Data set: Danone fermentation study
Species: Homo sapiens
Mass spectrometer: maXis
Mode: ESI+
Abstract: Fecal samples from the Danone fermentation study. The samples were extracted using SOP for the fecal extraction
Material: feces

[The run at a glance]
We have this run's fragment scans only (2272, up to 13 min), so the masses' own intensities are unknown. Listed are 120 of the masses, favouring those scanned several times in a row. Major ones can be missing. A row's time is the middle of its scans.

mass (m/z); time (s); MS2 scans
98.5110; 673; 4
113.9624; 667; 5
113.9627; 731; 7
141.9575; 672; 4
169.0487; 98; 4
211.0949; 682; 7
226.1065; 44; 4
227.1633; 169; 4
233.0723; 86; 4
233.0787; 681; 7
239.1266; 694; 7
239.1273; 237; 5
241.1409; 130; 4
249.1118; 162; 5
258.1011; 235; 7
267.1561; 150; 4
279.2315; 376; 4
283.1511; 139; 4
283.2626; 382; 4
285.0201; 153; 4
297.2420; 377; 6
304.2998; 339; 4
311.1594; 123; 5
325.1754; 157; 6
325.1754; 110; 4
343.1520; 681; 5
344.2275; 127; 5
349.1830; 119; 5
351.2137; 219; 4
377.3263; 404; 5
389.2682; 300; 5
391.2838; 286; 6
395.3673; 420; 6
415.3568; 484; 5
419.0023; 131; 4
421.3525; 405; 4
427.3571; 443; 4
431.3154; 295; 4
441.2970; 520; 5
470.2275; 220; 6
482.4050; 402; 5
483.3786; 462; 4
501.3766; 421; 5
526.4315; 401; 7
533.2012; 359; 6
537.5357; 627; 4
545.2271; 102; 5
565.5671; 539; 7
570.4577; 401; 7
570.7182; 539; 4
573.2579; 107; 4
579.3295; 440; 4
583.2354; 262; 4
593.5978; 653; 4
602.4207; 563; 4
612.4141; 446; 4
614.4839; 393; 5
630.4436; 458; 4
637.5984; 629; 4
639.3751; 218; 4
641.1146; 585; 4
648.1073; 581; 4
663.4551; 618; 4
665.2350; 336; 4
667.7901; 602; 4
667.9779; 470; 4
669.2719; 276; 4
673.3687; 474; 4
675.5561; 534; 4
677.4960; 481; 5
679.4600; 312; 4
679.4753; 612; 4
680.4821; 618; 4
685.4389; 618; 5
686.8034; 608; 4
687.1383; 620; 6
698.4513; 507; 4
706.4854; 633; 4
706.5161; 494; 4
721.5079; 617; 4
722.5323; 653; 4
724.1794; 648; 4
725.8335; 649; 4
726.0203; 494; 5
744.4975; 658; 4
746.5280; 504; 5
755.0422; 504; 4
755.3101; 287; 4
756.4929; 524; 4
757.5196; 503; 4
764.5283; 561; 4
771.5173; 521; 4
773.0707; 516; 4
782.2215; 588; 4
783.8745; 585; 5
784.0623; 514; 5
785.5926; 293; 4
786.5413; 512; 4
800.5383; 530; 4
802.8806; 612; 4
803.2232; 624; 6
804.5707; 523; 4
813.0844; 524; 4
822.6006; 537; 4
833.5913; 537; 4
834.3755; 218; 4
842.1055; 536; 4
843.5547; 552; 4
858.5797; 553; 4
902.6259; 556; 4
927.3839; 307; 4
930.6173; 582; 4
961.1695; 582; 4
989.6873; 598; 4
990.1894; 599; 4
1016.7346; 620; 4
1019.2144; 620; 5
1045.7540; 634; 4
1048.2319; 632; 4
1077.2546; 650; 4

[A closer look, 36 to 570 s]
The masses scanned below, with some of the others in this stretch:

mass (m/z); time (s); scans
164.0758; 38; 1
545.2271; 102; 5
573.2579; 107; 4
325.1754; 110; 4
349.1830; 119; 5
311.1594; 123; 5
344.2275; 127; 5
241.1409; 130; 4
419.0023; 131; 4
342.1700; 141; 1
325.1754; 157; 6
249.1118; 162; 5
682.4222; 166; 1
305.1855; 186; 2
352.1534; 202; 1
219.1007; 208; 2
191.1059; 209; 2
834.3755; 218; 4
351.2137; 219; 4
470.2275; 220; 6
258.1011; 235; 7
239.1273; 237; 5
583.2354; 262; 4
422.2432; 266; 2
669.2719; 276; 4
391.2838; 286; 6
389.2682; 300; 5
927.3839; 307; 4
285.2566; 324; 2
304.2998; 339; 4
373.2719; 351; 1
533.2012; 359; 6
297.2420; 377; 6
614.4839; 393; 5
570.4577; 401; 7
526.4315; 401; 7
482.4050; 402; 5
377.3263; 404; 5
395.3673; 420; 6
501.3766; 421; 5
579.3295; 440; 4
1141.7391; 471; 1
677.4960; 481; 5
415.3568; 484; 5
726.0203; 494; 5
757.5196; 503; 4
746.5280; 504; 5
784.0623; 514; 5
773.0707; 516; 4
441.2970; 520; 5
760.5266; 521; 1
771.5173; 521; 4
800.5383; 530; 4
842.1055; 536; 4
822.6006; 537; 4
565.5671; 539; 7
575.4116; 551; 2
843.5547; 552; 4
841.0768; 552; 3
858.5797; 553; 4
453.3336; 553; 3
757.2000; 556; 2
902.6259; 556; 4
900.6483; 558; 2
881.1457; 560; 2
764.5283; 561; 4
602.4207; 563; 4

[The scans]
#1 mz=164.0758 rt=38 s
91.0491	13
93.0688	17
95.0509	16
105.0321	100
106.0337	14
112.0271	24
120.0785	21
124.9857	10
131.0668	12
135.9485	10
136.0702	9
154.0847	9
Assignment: Best ion formula, uncertain: C8H12NaO2+. The selected precursor is its M+1 isotope peak.

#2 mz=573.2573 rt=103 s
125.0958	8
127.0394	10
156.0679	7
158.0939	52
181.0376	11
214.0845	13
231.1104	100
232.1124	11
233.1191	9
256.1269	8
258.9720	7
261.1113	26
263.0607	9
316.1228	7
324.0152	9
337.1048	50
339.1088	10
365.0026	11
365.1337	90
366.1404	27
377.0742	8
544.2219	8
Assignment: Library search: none. No confident formula. By mass alone: 127.0394 C6H7O3+, 125.0958 C8H13O+.

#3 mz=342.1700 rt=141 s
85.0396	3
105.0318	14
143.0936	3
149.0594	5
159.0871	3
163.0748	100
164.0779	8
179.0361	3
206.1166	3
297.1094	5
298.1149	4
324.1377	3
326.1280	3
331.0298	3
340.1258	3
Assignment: The ion is C20H24NO4+.
Peak assignments: 297.1094 C18H17O4+; 163.0748 C10H11O2+; 149.0594 C9H9O2+

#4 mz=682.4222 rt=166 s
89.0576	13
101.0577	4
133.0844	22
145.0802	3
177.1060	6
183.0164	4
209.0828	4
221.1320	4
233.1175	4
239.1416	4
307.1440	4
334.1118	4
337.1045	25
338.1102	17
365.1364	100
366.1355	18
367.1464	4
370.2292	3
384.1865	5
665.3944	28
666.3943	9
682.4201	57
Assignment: Best ion formula, uncertain: C29H64NO16+. This scan alone may not settle the call.

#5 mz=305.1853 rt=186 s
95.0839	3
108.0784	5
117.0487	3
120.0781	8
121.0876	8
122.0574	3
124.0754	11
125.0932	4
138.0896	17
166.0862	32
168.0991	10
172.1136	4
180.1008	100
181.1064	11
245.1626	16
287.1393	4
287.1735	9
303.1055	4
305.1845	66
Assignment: The ion is C17H25N2O3+.
Peak assignments: 305.1845 C17H25N2O3+ precursor; 287.1735 C17H23N2O2+; 245.1626 C15H21N2O+; 180.1008 C10H14NO2+; 166.0862 C9H12NO2+; 138.0896 C8H12NO+; 124.0754 C7H10NO+

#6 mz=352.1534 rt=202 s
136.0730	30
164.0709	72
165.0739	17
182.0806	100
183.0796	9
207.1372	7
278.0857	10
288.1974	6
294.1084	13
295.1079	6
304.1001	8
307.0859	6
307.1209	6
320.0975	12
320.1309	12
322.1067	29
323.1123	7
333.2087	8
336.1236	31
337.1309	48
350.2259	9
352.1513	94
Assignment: The ion is C21H22NO4+.
Peak assignments: 352.1513 C21H22NO4+ precursor; 337.1309 C20H19NO4+•; 322.1067 C19H16NO4+; 183.0796 C13H11O+; 182.0806 C9H12NO3+

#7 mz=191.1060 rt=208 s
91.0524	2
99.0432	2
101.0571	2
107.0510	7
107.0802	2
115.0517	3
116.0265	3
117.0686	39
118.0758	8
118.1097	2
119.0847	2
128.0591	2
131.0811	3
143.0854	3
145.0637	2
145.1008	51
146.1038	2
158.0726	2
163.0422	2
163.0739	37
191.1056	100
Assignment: The ion is C12H15O2+. Possibly formed in the source.
Peak assignments: 191.1056 C12H15O2+ precursor; 163.0739 C10H11O2+; 145.1008 C11H13+; 143.0854 C11H11+; 117.0686 C9H9+; 99.0432 C5H7O2+

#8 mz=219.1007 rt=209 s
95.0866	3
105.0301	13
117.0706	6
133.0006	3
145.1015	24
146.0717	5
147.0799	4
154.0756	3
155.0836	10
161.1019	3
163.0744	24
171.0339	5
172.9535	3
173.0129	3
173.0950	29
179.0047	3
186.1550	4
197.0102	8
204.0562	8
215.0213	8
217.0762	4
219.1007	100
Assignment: The ion is C13H15O3+.
Peak assignments: 219.1007 C13H15O3+ precursor; 173.0950 C12H13O+; 163.0744 C10H11O2+; 147.0799 C10H11O+; 146.0717 C10H10O+•; 145.1015 C11H13+

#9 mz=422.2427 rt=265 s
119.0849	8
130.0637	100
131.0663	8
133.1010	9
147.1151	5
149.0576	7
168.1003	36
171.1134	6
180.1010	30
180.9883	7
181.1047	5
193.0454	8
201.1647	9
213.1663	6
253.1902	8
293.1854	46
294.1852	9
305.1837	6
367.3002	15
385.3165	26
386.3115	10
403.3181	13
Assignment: C25H32N3O3+; most likely C25H31N3O3 as [M+H]+. No structure assigned.
Peak assignments: 305.1837 C17H25N2O3+; 294.1852 C20H24NO+; 293.1854 C16H25N2O3+; 253.1902 C14H25N2O2+; 180.1010 C10H14NO2+; 168.1003 C9H14NO2+; 147.1151 C11H15+; 133.1010 C10H13+; 130.0637 C9H8N+; 119.0849 C9H11+

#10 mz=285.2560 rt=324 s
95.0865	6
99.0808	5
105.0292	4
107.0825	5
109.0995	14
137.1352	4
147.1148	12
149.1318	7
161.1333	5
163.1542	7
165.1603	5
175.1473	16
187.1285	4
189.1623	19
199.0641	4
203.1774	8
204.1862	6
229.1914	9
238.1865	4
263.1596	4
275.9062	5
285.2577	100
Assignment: Best ion formula, uncertain: C21H33+.

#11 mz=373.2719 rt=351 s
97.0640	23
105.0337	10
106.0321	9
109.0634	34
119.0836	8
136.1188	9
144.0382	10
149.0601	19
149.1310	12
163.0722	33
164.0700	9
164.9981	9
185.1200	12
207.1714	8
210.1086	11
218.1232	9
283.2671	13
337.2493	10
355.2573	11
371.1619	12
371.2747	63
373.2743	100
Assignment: The ion is C24H37O3+. This scan alone may not settle the call.

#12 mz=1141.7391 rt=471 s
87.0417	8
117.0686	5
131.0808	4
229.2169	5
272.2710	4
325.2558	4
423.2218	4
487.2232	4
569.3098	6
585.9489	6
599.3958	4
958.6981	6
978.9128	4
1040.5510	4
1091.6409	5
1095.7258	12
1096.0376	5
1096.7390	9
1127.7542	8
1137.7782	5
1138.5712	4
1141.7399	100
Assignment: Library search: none. No confident formula. Losses from the precursor: CH2O2 to 1095.7258. By mass alone: 131.0808 C5H11N2O2+, 117.0686 C9H9+.

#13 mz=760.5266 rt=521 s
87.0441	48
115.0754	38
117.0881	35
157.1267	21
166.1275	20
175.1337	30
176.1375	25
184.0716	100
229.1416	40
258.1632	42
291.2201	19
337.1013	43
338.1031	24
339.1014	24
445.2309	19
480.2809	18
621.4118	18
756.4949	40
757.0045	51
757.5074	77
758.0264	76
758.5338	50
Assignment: ether phosphatidylcholine; PC O-36:8; C44H74NO7P; [M+H]+.
Peak assignments: 621.4118 C35H60NO6P+•; 445.2309 C22H38O7P+; 338.1031 C20H19O3P+•; 229.1416 C12H21O4+; 184.0716 C5H15NO4P+; 175.1337 C12H17N+•; 115.0754 C6H11O2+; 87.0441 C4H7O2+

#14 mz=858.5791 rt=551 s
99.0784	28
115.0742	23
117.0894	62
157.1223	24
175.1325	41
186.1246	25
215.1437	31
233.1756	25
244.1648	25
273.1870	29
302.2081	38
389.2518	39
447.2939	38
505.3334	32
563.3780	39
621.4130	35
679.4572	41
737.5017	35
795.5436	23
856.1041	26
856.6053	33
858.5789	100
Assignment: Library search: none. No confident formula. By mass alone: 157.1223 C9H17O2+.

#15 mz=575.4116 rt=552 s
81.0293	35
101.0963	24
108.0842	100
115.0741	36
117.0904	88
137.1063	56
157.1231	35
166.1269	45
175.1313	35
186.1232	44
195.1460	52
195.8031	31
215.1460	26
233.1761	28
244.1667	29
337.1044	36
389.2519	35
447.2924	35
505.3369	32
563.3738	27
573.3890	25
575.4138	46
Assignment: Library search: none. No confident formula. By mass alone: 137.1063 C8H13N2+, 101.0963 C6H13O+.

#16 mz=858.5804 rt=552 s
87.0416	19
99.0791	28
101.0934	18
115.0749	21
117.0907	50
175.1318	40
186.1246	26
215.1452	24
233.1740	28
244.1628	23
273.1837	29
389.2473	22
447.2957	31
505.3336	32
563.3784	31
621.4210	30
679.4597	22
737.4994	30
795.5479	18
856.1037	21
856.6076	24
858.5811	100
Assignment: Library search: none. No confident formula. By mass alone: 117.0907 C6H13O2+.

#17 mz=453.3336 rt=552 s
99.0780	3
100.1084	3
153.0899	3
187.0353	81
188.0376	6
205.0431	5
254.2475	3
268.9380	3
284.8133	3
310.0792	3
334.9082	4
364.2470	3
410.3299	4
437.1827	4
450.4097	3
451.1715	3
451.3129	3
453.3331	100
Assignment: Best ion formula, uncertain: C30H45O3+. This scan alone may not settle the call.

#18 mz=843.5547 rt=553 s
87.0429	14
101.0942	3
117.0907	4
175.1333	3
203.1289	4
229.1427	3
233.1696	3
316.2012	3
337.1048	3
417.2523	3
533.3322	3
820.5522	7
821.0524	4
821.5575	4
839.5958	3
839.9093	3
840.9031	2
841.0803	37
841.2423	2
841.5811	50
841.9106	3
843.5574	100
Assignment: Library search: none. No confident formula. By mass alone: 117.0907 C6H13O2+, 87.0429 C4H7O2+.

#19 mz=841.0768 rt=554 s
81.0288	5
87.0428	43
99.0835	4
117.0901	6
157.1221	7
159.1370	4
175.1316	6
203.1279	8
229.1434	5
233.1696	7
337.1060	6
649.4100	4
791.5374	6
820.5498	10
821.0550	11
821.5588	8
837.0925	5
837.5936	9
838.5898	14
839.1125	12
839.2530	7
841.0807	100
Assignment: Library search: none. No confident formula. By mass alone: 157.1221 C9H17O2+, 87.0428 C4H7O2+.

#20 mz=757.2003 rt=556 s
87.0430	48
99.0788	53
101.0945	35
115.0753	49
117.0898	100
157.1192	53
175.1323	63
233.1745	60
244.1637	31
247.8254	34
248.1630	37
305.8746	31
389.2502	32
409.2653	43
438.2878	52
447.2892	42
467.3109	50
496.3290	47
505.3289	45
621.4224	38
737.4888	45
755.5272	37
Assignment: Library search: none. No confident formula. By mass alone: 115.0753 C6H11O2+, 87.0430 C4H7O2+.

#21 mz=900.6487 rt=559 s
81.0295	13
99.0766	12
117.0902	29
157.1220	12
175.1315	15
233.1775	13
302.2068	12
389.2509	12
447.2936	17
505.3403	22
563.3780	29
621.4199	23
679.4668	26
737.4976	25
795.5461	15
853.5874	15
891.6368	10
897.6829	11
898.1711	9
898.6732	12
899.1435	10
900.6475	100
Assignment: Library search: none. No confident formula. By mass alone: 157.1220 C9H17O2+.

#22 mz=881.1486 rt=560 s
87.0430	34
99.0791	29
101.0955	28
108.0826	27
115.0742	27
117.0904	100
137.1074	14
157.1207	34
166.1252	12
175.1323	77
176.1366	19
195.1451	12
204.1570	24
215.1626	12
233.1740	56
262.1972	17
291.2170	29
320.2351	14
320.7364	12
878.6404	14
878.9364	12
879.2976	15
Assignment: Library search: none. No confident formula. By mass alone: 137.1074 C8H13N2+, 87.0430 C4H7O2+.

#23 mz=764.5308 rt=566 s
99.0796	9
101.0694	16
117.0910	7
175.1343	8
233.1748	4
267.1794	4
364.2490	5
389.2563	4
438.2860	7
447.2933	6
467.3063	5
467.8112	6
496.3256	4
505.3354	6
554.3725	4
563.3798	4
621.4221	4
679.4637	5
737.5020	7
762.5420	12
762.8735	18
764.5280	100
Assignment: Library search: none. No confident formula. By mass alone: 117.0910 C6H13O2+, 101.0694 C4H9N2O+.

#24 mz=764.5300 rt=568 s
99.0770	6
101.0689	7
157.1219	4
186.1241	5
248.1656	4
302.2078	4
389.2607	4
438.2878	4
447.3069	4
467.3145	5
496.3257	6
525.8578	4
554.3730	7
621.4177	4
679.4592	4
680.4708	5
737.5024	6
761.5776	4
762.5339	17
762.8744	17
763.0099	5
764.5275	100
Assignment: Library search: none. No confident formula. By mass alone: 157.1219 C9H17O2+.

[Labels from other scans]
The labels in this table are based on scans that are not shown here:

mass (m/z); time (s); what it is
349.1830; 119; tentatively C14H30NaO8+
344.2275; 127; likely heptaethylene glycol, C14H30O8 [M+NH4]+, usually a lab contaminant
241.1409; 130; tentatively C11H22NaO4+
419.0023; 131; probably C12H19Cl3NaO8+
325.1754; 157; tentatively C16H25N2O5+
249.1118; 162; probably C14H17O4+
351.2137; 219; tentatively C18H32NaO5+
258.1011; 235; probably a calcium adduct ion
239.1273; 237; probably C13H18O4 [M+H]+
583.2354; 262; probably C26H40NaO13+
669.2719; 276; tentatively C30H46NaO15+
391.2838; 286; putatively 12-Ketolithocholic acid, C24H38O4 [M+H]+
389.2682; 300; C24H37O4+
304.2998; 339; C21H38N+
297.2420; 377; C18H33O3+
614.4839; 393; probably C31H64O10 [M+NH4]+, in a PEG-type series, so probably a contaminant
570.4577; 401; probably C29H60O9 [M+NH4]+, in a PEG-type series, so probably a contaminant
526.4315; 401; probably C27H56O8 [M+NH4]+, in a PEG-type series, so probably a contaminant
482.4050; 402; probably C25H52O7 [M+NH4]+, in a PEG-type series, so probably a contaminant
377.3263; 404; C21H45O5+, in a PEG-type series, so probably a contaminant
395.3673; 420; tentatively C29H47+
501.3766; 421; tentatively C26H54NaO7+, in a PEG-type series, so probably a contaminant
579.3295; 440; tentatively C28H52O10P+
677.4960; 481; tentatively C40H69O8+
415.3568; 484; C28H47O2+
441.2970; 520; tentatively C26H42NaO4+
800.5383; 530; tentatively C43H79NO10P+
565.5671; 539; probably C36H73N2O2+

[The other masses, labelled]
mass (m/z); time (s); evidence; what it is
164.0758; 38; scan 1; perhaps an isotope peak of C8H12NaO2+
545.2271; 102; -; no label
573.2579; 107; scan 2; no label
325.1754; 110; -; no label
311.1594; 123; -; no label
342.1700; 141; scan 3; C20H24NO4+
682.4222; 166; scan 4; tentatively C29H64NO16+
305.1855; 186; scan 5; C17H25N2O3+
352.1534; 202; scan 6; C21H22NO4+
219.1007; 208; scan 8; C13H15O3+
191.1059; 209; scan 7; C12H15O2+
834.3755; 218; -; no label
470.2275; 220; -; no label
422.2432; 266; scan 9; probably C25H31N3O3 [M+H]+
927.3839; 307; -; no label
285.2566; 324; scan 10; tentatively C21H33+
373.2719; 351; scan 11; probably C24H37O3+
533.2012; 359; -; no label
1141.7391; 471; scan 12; no label
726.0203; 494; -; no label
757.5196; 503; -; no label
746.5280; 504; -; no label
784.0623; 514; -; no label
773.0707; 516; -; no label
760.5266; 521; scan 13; PC O-36:8, C44H74NO7P [M+H]+
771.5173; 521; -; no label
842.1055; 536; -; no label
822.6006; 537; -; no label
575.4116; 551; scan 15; no label
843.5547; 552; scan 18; no label
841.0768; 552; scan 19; no label
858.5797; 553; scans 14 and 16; no label
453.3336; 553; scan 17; tentatively C30H45O3+
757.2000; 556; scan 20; no label
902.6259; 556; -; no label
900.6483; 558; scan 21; no label
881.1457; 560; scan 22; no label
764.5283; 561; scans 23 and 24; no label
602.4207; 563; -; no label